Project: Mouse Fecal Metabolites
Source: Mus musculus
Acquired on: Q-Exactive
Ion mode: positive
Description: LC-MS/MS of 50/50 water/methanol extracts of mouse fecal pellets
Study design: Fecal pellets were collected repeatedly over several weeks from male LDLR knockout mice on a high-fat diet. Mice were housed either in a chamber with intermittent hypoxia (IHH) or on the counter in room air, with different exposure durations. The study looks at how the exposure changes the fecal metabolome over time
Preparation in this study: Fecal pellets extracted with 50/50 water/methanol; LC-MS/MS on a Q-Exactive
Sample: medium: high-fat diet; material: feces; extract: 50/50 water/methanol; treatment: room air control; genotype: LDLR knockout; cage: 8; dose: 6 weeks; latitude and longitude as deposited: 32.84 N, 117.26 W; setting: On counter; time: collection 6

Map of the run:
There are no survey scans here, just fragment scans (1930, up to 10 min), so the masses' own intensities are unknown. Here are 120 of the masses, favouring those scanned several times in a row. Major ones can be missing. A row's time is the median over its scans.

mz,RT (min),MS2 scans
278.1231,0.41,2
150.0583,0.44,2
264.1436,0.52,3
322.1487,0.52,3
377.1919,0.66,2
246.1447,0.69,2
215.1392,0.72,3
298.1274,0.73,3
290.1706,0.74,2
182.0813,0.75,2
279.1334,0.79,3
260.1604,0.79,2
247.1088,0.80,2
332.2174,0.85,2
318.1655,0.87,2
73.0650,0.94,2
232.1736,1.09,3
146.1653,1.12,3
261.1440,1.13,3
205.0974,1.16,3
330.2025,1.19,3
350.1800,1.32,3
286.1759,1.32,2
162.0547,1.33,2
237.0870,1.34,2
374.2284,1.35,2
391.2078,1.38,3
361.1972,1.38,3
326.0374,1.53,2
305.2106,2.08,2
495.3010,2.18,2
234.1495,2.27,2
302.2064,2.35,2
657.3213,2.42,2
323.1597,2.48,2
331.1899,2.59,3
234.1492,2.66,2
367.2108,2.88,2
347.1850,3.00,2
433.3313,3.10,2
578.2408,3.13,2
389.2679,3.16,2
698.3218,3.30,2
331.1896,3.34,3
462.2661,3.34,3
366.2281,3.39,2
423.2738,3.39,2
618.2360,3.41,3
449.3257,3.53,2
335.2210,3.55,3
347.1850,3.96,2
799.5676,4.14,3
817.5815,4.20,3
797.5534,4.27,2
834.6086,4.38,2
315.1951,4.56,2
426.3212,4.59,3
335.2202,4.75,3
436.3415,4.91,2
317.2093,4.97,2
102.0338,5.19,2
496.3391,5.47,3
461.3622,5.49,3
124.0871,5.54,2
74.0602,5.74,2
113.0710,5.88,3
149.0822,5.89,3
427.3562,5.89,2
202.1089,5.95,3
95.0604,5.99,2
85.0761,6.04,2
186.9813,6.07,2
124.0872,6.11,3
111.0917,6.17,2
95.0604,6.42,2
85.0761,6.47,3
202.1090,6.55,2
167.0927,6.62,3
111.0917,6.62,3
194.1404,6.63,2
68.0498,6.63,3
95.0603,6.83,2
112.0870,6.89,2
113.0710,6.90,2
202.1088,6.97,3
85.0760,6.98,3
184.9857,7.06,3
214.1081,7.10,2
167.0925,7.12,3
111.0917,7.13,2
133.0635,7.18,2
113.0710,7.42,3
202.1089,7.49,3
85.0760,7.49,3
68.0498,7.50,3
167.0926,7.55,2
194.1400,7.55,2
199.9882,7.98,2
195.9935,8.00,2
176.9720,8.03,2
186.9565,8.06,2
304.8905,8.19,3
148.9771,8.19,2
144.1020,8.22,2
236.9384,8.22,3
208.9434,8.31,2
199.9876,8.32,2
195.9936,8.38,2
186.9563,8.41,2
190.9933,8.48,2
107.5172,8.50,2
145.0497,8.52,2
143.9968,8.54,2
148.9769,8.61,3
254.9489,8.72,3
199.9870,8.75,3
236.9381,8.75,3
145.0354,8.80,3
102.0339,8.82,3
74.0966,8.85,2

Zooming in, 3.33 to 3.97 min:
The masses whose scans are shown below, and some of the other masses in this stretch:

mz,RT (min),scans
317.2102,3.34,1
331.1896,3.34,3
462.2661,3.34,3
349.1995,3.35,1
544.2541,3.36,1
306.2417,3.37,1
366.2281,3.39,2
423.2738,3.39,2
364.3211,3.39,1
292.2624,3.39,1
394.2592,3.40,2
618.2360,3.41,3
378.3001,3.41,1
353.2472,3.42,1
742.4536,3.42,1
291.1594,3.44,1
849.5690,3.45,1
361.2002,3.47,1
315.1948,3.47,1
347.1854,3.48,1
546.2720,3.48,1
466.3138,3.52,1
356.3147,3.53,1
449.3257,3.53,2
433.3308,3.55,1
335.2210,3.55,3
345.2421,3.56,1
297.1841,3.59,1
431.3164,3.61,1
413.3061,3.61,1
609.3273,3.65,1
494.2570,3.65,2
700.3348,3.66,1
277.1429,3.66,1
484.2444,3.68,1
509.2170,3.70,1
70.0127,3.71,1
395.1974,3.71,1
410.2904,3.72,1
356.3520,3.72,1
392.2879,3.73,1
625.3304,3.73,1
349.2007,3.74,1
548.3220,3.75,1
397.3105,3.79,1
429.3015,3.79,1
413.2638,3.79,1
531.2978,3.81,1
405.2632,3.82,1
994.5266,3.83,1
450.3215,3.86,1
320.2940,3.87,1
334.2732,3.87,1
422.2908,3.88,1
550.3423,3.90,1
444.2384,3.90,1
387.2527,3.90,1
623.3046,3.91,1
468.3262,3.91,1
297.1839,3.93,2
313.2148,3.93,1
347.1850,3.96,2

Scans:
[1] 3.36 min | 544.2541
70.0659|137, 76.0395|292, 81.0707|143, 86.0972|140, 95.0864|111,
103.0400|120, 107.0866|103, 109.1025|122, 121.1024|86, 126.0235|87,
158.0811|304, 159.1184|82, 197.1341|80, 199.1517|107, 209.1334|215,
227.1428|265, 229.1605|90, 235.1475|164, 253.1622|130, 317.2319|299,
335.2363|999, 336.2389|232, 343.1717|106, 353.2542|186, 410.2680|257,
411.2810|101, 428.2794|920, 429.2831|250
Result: Ion C26H42NO9S+, likely [M+H]+ of C26H41NO9S; structure open. Likely class: Steroids and steroid derivatives.
Assigned peaks: 70.0659 C4H8N+; 76.0395 C2H6NO2+; 81.0707 C6H9+; 86.0972 C5H12N+; 95.0864 C7H11+; 103.0400 C4H7O3+; 107.0866 C8H11+; 121.1024 C9H13+; 158.0811 C7H12NO3+; 199.1517 C12H23S+; 209.1334 C16H17+; 227.1428 C16H19O+; 235.1475 C18H19+; 253.1622 C15H25OS+; 335.2363 C24H31O+; 353.2542 C17H37O7+ (C9H5NO2S lost); 411.2810 C23H41NO3S+•; 428.2794 C23H40O7+•
Structure candidates for C26H41NO9S [M+H]+, most likely first: CC(CCC(=O)NCC(=O)O)C1CCC2C3C(=O)CC4CC(OS(=O)(=O)O)CCC4(C)C3CC(O)C12C (in silico): 0.09; CC(CCC(=O)NCC(=O)O)C1CCC2C3C(=O)CC4CC(O)CCC4(C)C3CC(OS(=O)(=O)O)C12C (in silico): 0.03; other: 0.88

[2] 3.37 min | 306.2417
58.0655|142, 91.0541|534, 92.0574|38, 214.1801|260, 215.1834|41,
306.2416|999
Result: Ion C19H32NO2+, likely [M]+ of C19H32NO2; structure open. Likely class: Benzene and substituted derivatives.
Assigned peaks: 58.0655 C3H8N+; 91.0541 C7H7+; 214.1801 C12H24NO2+ (C7H8 lost); 306.2416 precursor
Structure candidates for C19H32NO2 [M]+, most likely first: C[N+](C)(CCCCCCCCCC(=O)O)Cc1ccccc1 (in silico): 0.21; other: 0.79

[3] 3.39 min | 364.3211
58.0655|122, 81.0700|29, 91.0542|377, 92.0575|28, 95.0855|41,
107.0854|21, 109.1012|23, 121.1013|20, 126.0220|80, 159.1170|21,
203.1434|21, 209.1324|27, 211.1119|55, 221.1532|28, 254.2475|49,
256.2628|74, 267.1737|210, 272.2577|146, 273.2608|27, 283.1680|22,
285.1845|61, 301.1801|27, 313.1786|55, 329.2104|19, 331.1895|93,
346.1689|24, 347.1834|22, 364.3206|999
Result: The ion is C23H42NO2+.
Assigned peaks: 58.0655 C3H8N+; 81.0700 C6H9+; 91.0542 C7H7+; 95.0855 C7H11+; 107.0854 C8H11+; 109.1012 C8H13+; 121.1013 C9H13+; 159.1170 C12H15+; 221.1532 C14H21O2+ (C9H21N lost); 254.2475 C16H32NO+ (C7H10O lost); 256.2628 C16H34NO+ (C7H8O lost); 272.2577 C16H34NO2+ (C7H8 lost); 364.3206 precursor
Structure candidates for C23H42NO2 [M]+, most likely first: benzoxonium chloride, CCCCCCCCCCCC[N+](CCO)(CCO)Cc1ccccc1: 0.06; C[N+](C)(CCCCCCCCCCCCC(O)CO)Cc1ccccc1 (in silico): 0.06; other: 0.88

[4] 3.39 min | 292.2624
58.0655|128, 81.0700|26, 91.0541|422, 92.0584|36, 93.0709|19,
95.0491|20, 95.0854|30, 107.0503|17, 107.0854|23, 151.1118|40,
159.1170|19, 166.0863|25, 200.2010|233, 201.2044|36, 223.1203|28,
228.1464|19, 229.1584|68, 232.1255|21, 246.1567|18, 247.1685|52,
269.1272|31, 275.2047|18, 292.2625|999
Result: Ion C19H34NO+, likely [M]+ of C19H34NO; structure open. Likely class: Benzene and substituted derivatives.
Assigned peaks: 58.0655 C3H8N+; 81.0700 C6H9+; 91.0541 C7H7+; 93.0709 C7H9+ (C12H25NO lost); 95.0491 C6H7O+ (C13H27N lost); 95.0854 C7H11+ (C12H23NO lost); 107.0503 C7H7O+ (C12H27N lost); 107.0854 C8H11+ (C11H23NO lost); 151.1118 C10H15O+ (C9H19N lost); 159.1170 C12H15+; 200.2010 C12H26NO+ (C7H8 lost); 292.2625 precursor
Structure candidates for C19H34NO [M]+, most likely first: C[N+](C)(CCCCCCCCCCO)Cc1ccccc1 (in silico): 0.22; other: 0.78

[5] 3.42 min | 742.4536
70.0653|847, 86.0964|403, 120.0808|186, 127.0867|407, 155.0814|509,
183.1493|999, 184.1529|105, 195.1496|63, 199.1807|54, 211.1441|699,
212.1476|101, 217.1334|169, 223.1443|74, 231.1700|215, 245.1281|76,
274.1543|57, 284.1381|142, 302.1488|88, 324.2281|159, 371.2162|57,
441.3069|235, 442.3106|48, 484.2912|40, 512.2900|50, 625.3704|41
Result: Ion C38H60N7O8+, likely [M+H]+ of C38H59N7O8; structure open. Likely class: Polypeptides.
Assigned peaks: 70.0653 C4H8N+; 86.0964 C5H12N+; 120.0808 C8H10N+; 127.0867 C6H11N2O+; 155.0814 C7H11N2O2+; 183.1493 C10H19N2O+; 195.1496 C11H19N2O+; 199.1807 C11H23N2O+; 211.1441 C11H19N2O2+; 217.1334 C13H17N2O+; 223.1443 C12H19N2O2+; 231.1700 C11H23N2O3+; 245.1281 C14H17N2O2+; 274.1543 C15H20N3O2+; 284.1381 C16H18N3O2+; 302.1488 C16H20N3O3+; 324.2281 C17H30N3O3+; 441.3069 C22H41N4O5+; 512.2900 C27H38N5O5+
Structure candidates for C38H59N7O8 [M+H]+, most likely first: CCC(C)C(NC(=O)C(NC(=O)C1CCCN1C(=O)C(Cc1ccccc1)NC(=O)C1CCCN1C(=O)CN)C(C)CC)C(=O)NC(C(=O)O)C(C)C: 0.48; CCC(C)C(NC(=O)C1CCCN1C(=O)C(Cc1ccccc1)NC(=O)C1CCCN1C(=O)CN)C(=O)NC(CC(C)C)C(=O)NC(C(=O)O)C(C)C: 0.12; other: 0.40

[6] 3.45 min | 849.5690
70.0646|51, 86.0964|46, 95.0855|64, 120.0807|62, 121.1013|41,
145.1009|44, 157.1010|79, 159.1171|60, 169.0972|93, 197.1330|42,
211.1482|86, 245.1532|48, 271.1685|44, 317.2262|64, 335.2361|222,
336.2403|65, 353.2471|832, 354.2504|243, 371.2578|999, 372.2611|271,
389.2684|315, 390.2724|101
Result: The ion is C48H81O12+. Likely class: Steroids and steroid derivatives.
Assigned peaks: 95.0855 C7H11+; 121.1013 C9H13+; 145.1009 C11H13+; 157.1010 C12H13+; 159.1171 C12H15+; 197.1330 C15H17+; 211.1482 C16H19+; 245.1532 C16H21O2+; 271.1685 C18H23O2+; 317.2262 C24H29+; 335.2361 C24H31O+; 353.2471 C24H33O2+; 371.2578 C24H35O3+; 389.2684 C24H37O4+

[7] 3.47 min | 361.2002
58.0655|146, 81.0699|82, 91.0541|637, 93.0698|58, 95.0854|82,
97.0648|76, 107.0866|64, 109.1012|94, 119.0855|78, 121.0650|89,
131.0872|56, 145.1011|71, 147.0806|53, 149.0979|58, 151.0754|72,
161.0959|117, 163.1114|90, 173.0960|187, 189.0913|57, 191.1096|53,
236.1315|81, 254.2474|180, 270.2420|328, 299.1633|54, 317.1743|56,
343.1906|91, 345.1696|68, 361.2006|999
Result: The ion is C21H29O5+.
Assigned peaks: 81.0699 C6H9+; 91.0541 C7H7+; 93.0698 C7H9+; 95.0854 C7H11+; 97.0648 C6H9O+; 107.0866 C8H11+; 109.1012 C8H13+; 119.0855 C9H11+; 121.0650 C8H9O+; 145.1011 C11H13+; 147.0806 C10H11O+; 151.0754 C9H11O2+; 161.0959 C11H13O+; 163.1114 C11H15O+ (C10H14O4 lost); 173.0960 C12H13O+ (C9H16O4 lost); 189.0913 C12H13O2+ (C9H16O3 lost); 299.1633 C19H23O3+ (C2H6O2 lost); 317.1743 C19H25O4+ (C2H4O lost); 343.1906 C21H27O4+ (H2O lost); 345.1696 C20H25O5+ (CH4 lost); 361.2006 precursor
Structure candidates for C21H28O5 [M+H]+, most likely first: CC12OCC3OC4=C5CC=C6CC(O)C(O)CC6(C)C5CCC4(CO1)C32: 0.06; CC12CCC(=O)C=C1CCC1C2C(O)CC2(C)C1CC1OC12C(=O)CO: 0.03; Aldosterone, CC12CCC(=O)C=C1CCC1C2C(O)CC2(C=O)C(C(=O)CO)CCC12: 0.03; other: 0.88

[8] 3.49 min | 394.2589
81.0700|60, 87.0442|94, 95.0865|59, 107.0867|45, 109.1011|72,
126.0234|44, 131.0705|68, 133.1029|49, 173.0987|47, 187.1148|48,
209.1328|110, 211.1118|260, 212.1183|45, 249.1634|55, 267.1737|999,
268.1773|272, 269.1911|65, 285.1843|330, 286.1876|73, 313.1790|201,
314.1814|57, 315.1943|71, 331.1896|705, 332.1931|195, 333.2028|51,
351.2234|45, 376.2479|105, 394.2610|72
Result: The ion is C22H36NO5+. Likely class: Prenol lipids.
Assigned peaks: 81.0700 C6H9+; 87.0442 C4H7O2+; 95.0865 C7H11+; 107.0867 C8H11+; 109.1011 C8H13+; 131.0705 C6H11O3+; 209.1328 C16H17+; 211.1118 C15H15O+; 249.1634 C19H21+; 267.1737 C19H23O+; 269.1911 C19H25O+; 285.1843 C19H25O2+; 313.1790 C20H25O3+; 315.1943 C20H27O3+; 331.1896 C20H27O4+; 376.2479 C22H34NO4+ (H2O lost); 394.2610 precursor

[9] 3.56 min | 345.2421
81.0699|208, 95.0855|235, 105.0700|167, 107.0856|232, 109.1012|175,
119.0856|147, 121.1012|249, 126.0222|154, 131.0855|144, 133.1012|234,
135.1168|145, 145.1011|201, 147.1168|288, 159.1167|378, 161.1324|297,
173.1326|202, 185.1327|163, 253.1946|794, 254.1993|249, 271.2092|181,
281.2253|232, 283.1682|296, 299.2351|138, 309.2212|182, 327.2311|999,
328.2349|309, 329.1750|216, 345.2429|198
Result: The ion is C22H33O3+.
Assigned peaks: 81.0699 C6H9+; 95.0855 C7H11+; 105.0700 C8H9+; 107.0856 C8H11+; 109.1012 C8H13+; 119.0856 C9H11+; 121.1012 C9H13+; 131.0855 C10H11+; 133.1012 C10H13+; 135.1168 C10H15+; 145.1011 C11H13+; 147.1168 C11H15+ (C11H18O3 lost); 159.1167 C12H15+ (C10H18O3 lost); 161.1324 C12H17+ (C10H16O3 lost); 173.1326 C13H17+ (C9H16O3 lost); 185.1327 C14H17+ (C8H16O3 lost); 253.1946 C19H25+ (C3H8O3 lost); 281.2253 C21H29+ (CH2O2 + H2O lost); 283.1682 C19H23O2+; 299.2351 C21H31O+ (CH2O2 lost); 309.2212 C22H29O+ (2 H2O lost); 327.2311 C22H31O2+ (H2O lost); 345.2429 precursor

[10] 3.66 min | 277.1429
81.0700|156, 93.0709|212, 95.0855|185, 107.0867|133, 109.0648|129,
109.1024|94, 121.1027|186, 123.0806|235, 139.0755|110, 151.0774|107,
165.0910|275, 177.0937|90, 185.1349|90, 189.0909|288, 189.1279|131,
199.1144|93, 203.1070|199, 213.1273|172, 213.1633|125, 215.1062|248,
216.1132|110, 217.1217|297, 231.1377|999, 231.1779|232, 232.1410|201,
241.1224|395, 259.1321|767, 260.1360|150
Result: The ion is C16H21O4+.
Assigned peaks: 81.0700 C6H9+ (C10H12O4 lost); 93.0709 C7H9+ (C9H12O4 lost); 95.0855 C7H11+ (C9H10O4 lost); 107.0867 C8H11+ (C8H10O4 lost); 109.0648 C7H9O+ (C9H12O3 lost); 109.1024 C8H13+ (C8H8O4 lost); 123.0806 C8H11O+ (C8H10O3 lost); 139.0755 C8H11O2+ (C8H10O2 lost); 165.0910 C10H13O2+ (C6H8O2 lost); 189.0909 C12H13O2+ (C4H8O2 lost); 189.1279 C13H17O+ (C3H4O3 lost); 203.1070 C13H15O2+ (C3H6O2 lost); 213.1273 C15H17O+ (CH2O2 + H2O lost); 215.1062 C14H15O2+ (C2H6O2 lost); 216.1132 C14H16O2+•; 217.1217 C14H17O2+ (C2H4O2 lost); 231.1377 C15H19O2+ (CH2O2 lost); 241.1224 C16H17O2+ (2 H2O lost); 259.1321 C16H19O3+ (H2O lost)
Structure candidates, most likely first: CC1=C(C)C(=O)C(CCC2(C)CCC(=O)O2)=C(C)C1=O as [M+H]+: 0.11; CC(=CCC1=C(C)C(=O)C(C)=C(C)C1=O)CCC(=O)O as [M+H]+: 0.07; Tocopheronic acid, CC1=C(C)C(=O)C(CCC(C)(O)CCC(=O)O)=C(C)C1=O as [M+H-H2O]+: 0.06; other: 0.76

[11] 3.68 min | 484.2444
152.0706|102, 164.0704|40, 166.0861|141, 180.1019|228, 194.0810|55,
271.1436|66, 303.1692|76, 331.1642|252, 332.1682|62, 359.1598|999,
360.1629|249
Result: Ion C26H34N3O6+, likely [M+H]+ of C26H33N3O6; structure open. Likely class: Tetrapyrroles and derivatives.
Assigned peaks: 152.0706 C8H10NO2+; 164.0704 C9H10NO2+; 166.0861 C9H12NO2+; 180.1019 C10H14NO2+; 194.0810 C10H12NO3+; 271.1436 C16H19N2O2+; 303.1692 C17H23N2O3+ (C9H11NO3 lost); 331.1642 C18H23N2O4+ (C8H11NO2 lost); 359.1598 C19H23N2O5+ (C7H11NO lost)

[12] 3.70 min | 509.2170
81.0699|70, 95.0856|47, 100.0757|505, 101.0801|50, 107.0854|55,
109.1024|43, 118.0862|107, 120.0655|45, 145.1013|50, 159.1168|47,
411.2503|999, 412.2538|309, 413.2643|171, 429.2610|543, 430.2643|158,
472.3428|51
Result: Ion C24H38NaO8S+, likely [M+Na]+ of C24H38O8S; structure open. Likely class: Steroids and steroid derivatives.
Assigned peaks: 81.0699 C6H9+; 95.0856 C7H11+; 107.0854 C8H11+; 109.1024 C8H13+; 145.1013 C11H13+; 159.1168 C12H15+; 411.2503 C24H36NaO4+ (H2O4S lost); 413.2643 C24H38NaO4+ (O4S lost); 429.2610 C24H38NaO5+ (SO3 lost)
Structure candidates for C24H38O8S [M+Na]+, most likely first: CC(CCC(=O)O)C1CCC2C3C(OS(=O)(=O)O)CC4CC(=O)CCC4(C)C3CC(O)C12C: 0.07; CC(CCC(=O)O)C1CCC2C3C(O)CC4CC(OS(=O)(=O)O)CCC4(C)C3CC(=O)C12C (in silico): 0.04; other: 0.89

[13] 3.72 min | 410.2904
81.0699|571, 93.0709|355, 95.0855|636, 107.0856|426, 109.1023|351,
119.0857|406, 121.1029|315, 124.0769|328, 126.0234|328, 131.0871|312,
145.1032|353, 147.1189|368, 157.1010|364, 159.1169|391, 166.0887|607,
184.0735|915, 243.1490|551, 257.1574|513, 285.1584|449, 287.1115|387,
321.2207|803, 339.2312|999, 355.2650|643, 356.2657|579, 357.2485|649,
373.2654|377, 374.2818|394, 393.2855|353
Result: Small ions: 159.1169 C12H15+, 157.1010 C12H13+, 124.0769 C7H10NO+, 119.0857 C9H11+, 109.1023 C8H13+, 107.0856 C8H11+, 95.0855 C7H11+, 93.0709 C7H9+, 81.0699 C6H9+.

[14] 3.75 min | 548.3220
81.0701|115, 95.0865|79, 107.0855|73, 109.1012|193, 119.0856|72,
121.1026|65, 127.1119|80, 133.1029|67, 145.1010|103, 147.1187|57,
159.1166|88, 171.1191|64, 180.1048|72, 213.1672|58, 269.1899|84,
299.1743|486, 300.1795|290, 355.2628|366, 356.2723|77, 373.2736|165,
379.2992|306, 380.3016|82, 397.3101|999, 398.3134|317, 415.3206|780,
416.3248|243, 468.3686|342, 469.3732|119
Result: The ion is C27H50NO8S+. A better scan would help confirm this.

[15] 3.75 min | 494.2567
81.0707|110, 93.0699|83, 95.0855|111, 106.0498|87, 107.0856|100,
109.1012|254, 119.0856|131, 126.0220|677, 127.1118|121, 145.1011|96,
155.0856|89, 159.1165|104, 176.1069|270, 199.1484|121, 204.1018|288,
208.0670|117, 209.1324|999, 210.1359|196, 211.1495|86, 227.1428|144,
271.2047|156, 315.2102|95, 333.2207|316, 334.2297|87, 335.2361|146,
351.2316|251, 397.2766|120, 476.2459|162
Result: Best ion formula, uncertain: C26H40NO6S+.
Assigned peaks: 81.0707 C6H9+; 93.0699 C7H9+; 95.0855 C7H11+; 106.0498 C3H8NO3+; 107.0856 C8H11+; 109.1012 C8H13+; 119.0856 C9H11+; 126.0220 C2H8NO3S+; 127.1118 C8H15O+; 145.1011 C11H13+; 155.0856 C12H11+; 159.1165 C12H15+; 176.1069 C11H14NO+; 199.1484 C15H19+; 204.1018 C12H14NO2+; 209.1324 C16H17+; 211.1495 C16H19+; 227.1428 C16H19O+; 271.2047 C19H27O+; 315.2102 C24H27+; 333.2207 C24H29O+; 335.2361 C24H31O+; 351.2316 C24H31O2+; 397.2766 C26H37O3+ (H3NO3S lost); 476.2459 C26H38NO5S+ (H2O lost)

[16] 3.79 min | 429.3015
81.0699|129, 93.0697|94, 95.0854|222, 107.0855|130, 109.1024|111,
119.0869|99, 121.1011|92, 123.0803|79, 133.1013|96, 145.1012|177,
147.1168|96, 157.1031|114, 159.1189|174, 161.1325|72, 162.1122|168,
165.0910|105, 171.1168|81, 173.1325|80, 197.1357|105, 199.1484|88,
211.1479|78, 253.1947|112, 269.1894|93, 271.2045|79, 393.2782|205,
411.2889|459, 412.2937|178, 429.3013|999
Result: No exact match. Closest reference: a known compound, CC(CCCC(CO)C(=O)O)C1CCC2C3C(O)CC4CC(O)CCC4(C)C3CC(O)C12C ([M+H-2H2O]+ 431.3156), shifted by -2.0157 (-H2). (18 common, 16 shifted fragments) Ion formula C27H41O4+. The formula is firmer than the structure.
Assigned peaks: 93.0697 C7H9+; 95.0854 C7H11+; 107.0855 C8H11+; 109.1024 C8H13+; 121.1011 C9H13+; 133.1013 C10H13+; 145.1012 C11H13+; 147.1168 C11H15+; 161.1325 C12H17+; 171.1168 C13H15+; 173.1325 C13H17+; 199.1484 C15H19+; 211.1479 C16H19+; 253.1947 C19H25+ (C8H16O4 lost); 393.2782 C27H37O2+ (2 H2O lost); 411.2889 C27H39O3+ (H2O lost); 429.3013 precursor

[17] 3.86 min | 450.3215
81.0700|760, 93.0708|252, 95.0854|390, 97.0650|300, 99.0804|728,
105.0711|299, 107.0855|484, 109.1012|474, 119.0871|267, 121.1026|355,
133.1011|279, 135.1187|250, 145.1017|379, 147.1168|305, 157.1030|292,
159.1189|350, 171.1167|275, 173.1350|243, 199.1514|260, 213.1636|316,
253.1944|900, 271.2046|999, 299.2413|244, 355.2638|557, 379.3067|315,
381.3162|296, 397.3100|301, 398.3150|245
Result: The ion is C26H44NO5+.
Assigned peaks: 81.0700 C6H9+; 93.0708 C7H9+; 95.0854 C7H11+; 97.0650 C6H9O+; 99.0804 C6H11O+; 105.0711 C8H9+; 107.0855 C8H11+; 109.1012 C8H13+; 133.1011 C10H13+; 145.1017 C11H13+; 147.1168 C11H15+; 171.1167 C13H15+; 213.1636 C16H21+; 271.2046 C19H27O+ (C7H17NO4 lost); 355.2638 C24H35O2+; 379.3067 C23H41NO3+•

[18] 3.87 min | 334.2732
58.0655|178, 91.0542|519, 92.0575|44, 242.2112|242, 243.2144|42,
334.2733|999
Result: Ion C21H36NO2+, likely [M]+ of C21H36NO2; structure open. Likely class: Benzene and substituted derivatives.
Assigned peaks: 58.0655 C3H8N+; 91.0542 C7H7+; 242.2112 C14H28NO2+ (C7H8 lost); 334.2733 precursor
Structure candidates for C21H36NO2 [M]+, most likely first: C[N+](C)(CCCCCCCCCCCC(=O)O)Cc1ccccc1 (in silico): 0.22; other: 0.78

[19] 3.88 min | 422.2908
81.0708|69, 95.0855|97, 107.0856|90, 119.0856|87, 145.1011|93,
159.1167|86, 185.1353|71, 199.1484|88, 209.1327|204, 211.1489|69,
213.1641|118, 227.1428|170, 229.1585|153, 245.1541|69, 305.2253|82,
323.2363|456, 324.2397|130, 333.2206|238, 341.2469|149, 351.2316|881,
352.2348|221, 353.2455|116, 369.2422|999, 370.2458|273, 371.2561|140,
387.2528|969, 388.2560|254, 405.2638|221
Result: [M+NH4]+ of C24H36O5; a weak lead is 3a-7,12-diketo-cholanic-acid, CC(CCC(=O)O)C1CCC2C3C(=O)CC4CC(O)CCC4(C)C3CC(=O)C12C or something close to it. Likely class: Steroids and steroid derivatives.
Assigned peaks: 81.0708 C6H9+; 95.0855 C7H11+; 107.0856 C8H11+; 119.0856 C9H11+; 145.1011 C11H13+; 159.1167 C12H15+; 199.1484 C15H19+; 209.1327 C16H17+; 211.1489 C16H19+; 213.1641 C16H21+; 227.1428 C16H19O+; 229.1585 C16H21O+ (C8H19NO4 lost); 245.1541 C16H21O2+ (C8H19NO3 lost); 305.2253 C23H29+; 323.2363 C23H31O+; 333.2206 C24H29O+; 341.2469 C23H33O2+; 351.2316 C24H31O2+; 369.2422 C24H33O3+ (2 H2O + NH3 lost); 387.2528 C24H35O4+ (H2O + NH3 lost); 405.2638 C24H37O5+ (NH3 lost)
Structure candidates for C24H36O5 [M+NH4]+, most likely first: 3a-7,12-diketo-cholanic-acid, CC(CCC(=O)O)C1CCC2C3C(=O)CC4CC(O)CCC4(C)C3CC(=O)C12C: 0.34; 3alpha-Hydroxy-1,7-dioxo-5beta-cholan-24-oic Acid, CC(CCC(=O)O)C1CCC2C3C(=O)CC4CC(O)CC(=O)C4(C)C3CCC12C: 0.05; CC(CCC(=O)O)C1CCC2C3CC(=O)C4CC(=O)CCC4(C)C3CC(O)C12C: 0.03; other: 0.58

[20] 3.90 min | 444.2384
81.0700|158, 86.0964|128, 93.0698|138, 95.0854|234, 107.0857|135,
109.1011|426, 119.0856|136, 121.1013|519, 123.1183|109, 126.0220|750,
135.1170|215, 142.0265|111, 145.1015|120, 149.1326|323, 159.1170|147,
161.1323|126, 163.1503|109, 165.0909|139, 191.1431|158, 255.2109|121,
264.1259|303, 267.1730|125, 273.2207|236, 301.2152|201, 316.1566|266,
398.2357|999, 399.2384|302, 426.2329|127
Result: Ion C22H38NO6S+, likely [M+H]+ of C22H37NO6S; structure open. Likely class: Prenol lipids.
Assigned peaks: 81.0700 C6H9+; 86.0964 C5H12N+; 93.0698 C7H9+; 95.0854 C7H11+; 107.0857 C8H11+; 109.1011 C8H13+; 119.0856 C9H11+; 121.1013 C9H13+; 126.0220 C2H8NO3S+; 135.1170 C10H15+; 142.0265 C6H6O4+•; 145.1015 C11H13+; 149.1326 C11H17+; 159.1170 C12H15+; 161.1323 C12H17+; 165.0909 C10H13O2+; 191.1431 C13H19O+; 255.2109 C19H27+; 264.1259 C11H22NO4S+ (C11H16O2 lost); 267.1730 C19H23O+; 273.2207 C19H29O+ (C3H9NO5S lost); 301.2152 C20H29O2+; 316.1566 C15H26NO4S+ (C7H12O2 lost); 398.2357 C21H36NO4S+ (CH2O2 lost); 426.2329 C22H36NO5S+ (H2O lost)

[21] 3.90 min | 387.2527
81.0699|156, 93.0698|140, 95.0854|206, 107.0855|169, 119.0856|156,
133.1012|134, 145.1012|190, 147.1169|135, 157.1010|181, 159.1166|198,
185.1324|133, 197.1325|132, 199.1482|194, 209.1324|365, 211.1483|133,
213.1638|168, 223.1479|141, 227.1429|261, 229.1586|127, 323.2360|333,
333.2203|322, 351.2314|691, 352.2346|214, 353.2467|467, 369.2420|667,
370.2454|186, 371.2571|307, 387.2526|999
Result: Comes out with scan 19, and the two masses fit one molecule, C24H36O5, as [M+NH4]+ there and [M+H-H2O]+ here. The ion is then C24H35O4+.
Assigned peaks: 93.0698 C7H9+; 95.0854 C7H11+; 107.0855 C8H11+; 119.0856 C9H11+; 133.1012 C10H13+; 145.1012 C11H13+; 147.1169 C11H15+; 157.1010 C12H13+; 159.1166 C12H15+; 185.1324 C14H17+; 197.1325 C15H17+ (C9H18O4 lost); 199.1482 C15H19+ (C9H16O4 lost); 209.1324 C16H17+ (C8H18O4 lost); 211.1483 C16H19+ (C8H16O4 lost); 213.1638 C16H21+ (C8H14O4 lost); 223.1479 C17H19+ (C7H16O4 lost); 227.1429 C16H19O+ (C8H16O3 lost); 229.1586 C16H21O+ (C8H14O3 lost); 323.2360 C23H31O+ (CH2O2 + H2O lost); 333.2203 C24H29O+ (3 H2O lost); 351.2314 C24H31O2+ (2 H2O lost); 369.2420 C24H33O3+ (H2O lost); 387.2526 precursor

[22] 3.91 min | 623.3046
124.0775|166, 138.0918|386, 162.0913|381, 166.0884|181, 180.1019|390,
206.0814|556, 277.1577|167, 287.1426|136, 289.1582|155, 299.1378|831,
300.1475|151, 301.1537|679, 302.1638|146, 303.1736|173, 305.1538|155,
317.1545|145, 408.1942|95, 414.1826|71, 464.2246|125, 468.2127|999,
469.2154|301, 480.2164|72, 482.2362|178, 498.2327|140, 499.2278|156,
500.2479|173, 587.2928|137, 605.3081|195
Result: Ion C33H43N4O8+, likely [M+H]+ of C33H42N4O8; structure open. Likely class: Tetrapyrroles and derivatives.
Assigned peaks: 138.0918 C8H12NO+; 162.0913 C10H12NO+; 180.1019 C10H14NO2+; 206.0814 C11H12NO3+; 277.1577 C20H21O+; 289.1582 C21H21O+; 299.1378 C17H19N2O3+; 301.1537 C17H21N2O3+; 302.1638 C20H20N3+; 303.1736 C22H23O+; 305.1538 C21H21O2+; 317.1545 C22H21O2+; 408.1942 C23H26N3O4+; 468.2127 C25H30N3O6+ (C8H13NO2 lost); 498.2327 C27H34N2O7+•; 499.2278 C26H33N3O7+•; 500.2479 C27H36N2O7+•

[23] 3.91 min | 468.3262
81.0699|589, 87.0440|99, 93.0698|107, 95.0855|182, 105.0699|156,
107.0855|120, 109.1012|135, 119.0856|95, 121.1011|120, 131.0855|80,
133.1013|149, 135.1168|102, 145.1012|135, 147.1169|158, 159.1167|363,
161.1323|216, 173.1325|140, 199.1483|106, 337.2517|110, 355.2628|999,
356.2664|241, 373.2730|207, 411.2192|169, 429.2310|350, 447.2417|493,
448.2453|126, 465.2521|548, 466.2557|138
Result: Small ions: 173.1325 C13H17+, 161.1323 C12H17+, 159.1167 C12H15+, 147.1169 C11H15+, 145.1012 C11H13+, 135.1168 C10H15+, 133.1013 C10H13+, 131.0855 C10H11+, 121.1011 C9H13+, 119.0856 C9H11+, 109.1012 C8H13+, 107.0855 C8H11+, 105.0699 C8H9+, 95.0855 C7H11+, 93.0698 C7H9+, 87.0440 C4H7O2+, 81.0699 C6H9+.

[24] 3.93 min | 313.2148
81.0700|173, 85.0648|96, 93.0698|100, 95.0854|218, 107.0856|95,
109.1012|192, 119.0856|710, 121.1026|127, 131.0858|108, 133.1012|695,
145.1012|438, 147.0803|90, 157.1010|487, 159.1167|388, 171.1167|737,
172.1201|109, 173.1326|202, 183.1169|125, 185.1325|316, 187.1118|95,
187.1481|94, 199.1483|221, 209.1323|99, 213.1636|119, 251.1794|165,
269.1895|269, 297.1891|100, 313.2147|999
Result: Best ion formula, uncertain: C21H29O2+.
Assigned peaks: 81.0700 C6H9+; 85.0648 C5H9O+; 93.0698 C7H9+; 95.0854 C7H11+; 107.0856 C8H11+; 109.1012 C8H13+; 119.0856 C9H11+ (C12H18O2 lost); 131.0858 C10H11+ (C11H18O2 lost); 133.1012 C10H13+ (C11H16O2 lost); 145.1012 C11H13+ (C10H16O2 lost); 147.0803 C10H11O+ (C11H18O lost); 157.1010 C12H13+ (C9H16O2 lost); 159.1167 C12H15+ (C9H14O2 lost); 171.1167 C13H15+ (C8H14O2 lost); 173.1326 C13H17+ (C8H12O2 lost); 183.1169 C14H15+ (C7H14O2 lost); 185.1325 C14H17+ (C7H12O2 lost); 187.1118 C13H15O+ (C8H14O lost); 187.1481 C14H19+ (C7H10O2 lost); 199.1483 C15H19+ (C6H10O2 lost); 209.1323 C16H17+ (C5H12O2 lost); 213.1636 C16H21+ (C5H8O2 lost); 251.1794 C19H23+ (C2H6O2 lost); 269.1895 C19H25O+ (C2H4O lost); 313.2147 precursor

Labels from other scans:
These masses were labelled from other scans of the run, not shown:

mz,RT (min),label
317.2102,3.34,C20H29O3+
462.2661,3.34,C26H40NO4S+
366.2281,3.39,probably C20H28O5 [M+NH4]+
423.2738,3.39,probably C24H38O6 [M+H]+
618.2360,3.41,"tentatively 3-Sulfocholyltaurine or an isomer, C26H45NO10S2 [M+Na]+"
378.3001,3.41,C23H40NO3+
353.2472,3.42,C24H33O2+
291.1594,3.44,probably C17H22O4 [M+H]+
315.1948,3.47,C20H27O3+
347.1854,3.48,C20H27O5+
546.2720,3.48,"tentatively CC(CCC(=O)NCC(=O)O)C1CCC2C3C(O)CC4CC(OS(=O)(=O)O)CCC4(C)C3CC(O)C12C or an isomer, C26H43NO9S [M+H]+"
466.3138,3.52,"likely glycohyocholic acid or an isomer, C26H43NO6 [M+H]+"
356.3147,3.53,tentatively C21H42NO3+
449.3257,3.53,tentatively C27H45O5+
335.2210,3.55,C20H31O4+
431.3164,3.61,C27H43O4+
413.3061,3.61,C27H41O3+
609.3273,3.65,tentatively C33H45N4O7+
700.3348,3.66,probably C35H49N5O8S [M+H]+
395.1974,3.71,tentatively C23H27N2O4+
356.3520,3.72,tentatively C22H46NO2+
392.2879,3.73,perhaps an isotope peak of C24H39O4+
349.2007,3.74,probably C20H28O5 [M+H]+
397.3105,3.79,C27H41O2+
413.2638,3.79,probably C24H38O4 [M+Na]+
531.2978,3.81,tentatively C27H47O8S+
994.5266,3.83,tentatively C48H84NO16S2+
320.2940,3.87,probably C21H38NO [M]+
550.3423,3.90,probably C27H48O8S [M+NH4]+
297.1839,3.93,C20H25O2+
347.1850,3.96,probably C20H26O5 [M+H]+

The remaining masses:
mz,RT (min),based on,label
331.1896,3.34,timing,probably [M+H-H2O]+ of the molecule that gives 366.2281 (C20H28O5)
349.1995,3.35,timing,probably [M+H]+ of the molecule that gives 366.2281 (C20H28O5)
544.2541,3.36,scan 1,probably C26H41NO9S [M+H]+
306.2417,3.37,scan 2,probably C19H32NO2 [M]+
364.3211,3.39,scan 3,C23H42NO2+
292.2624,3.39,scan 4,probably C19H34NO [M]+
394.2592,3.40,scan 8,C22H36NO5+
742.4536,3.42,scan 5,probably C38H59N7O8 [M+H]+
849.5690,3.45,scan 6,C48H81O12+
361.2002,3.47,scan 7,C21H29O5+
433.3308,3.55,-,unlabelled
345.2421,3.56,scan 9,C22H33O3+
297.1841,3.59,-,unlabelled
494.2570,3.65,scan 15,tentatively C26H40NO6S+
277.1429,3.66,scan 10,C16H21O4+
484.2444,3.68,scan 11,probably C26H33N3O6 [M+H]+
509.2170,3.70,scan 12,probably C24H38O8S [M+Na]+
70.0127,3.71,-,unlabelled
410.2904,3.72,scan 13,unlabelled
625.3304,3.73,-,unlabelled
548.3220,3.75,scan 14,probably C27H50NO8S+
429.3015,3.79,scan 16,C27H41O4+
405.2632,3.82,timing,"probably [M+H]+ of the molecule that gives 422.2908 (tentatively 3a-7,12-diketo-cholanic-acid or an isomer)"
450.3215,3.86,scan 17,C26H44NO5+
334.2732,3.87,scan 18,probably C21H36NO2 [M]+
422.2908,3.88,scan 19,"tentatively 3a-7,12-diketo-cholanic-acid or an isomer, C24H36O5 [M+NH4]+"
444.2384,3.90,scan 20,probably C22H37NO6S [M+H]+
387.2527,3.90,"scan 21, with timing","probably [M+H-H2O]+ of the molecule that gives 422.2908 (tentatively 3a-7,12-diketo-cholanic-acid or an isomer)"
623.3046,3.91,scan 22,probably C33H42N4O8 [M+H]+
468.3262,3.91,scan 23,unlabelled
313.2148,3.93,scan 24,tentatively C21H29O2+

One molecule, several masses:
- At 3.39 min, 3 masses probably come from one molecule, C20H28O5: 366.2281 [M+NH4]+, 349.1995 [M+H]+ and 331.1896 [M+H-H2O]+.
- At 3.88 min, 3 masses probably come from one molecule, tentatively 3a-7,12-diketo-cholanic-acid or an isomer (C24H36O5): 422.2908 [M+NH4]+, 405.2632 [M+H]+ and 387.2527 [M+H-H2O]+.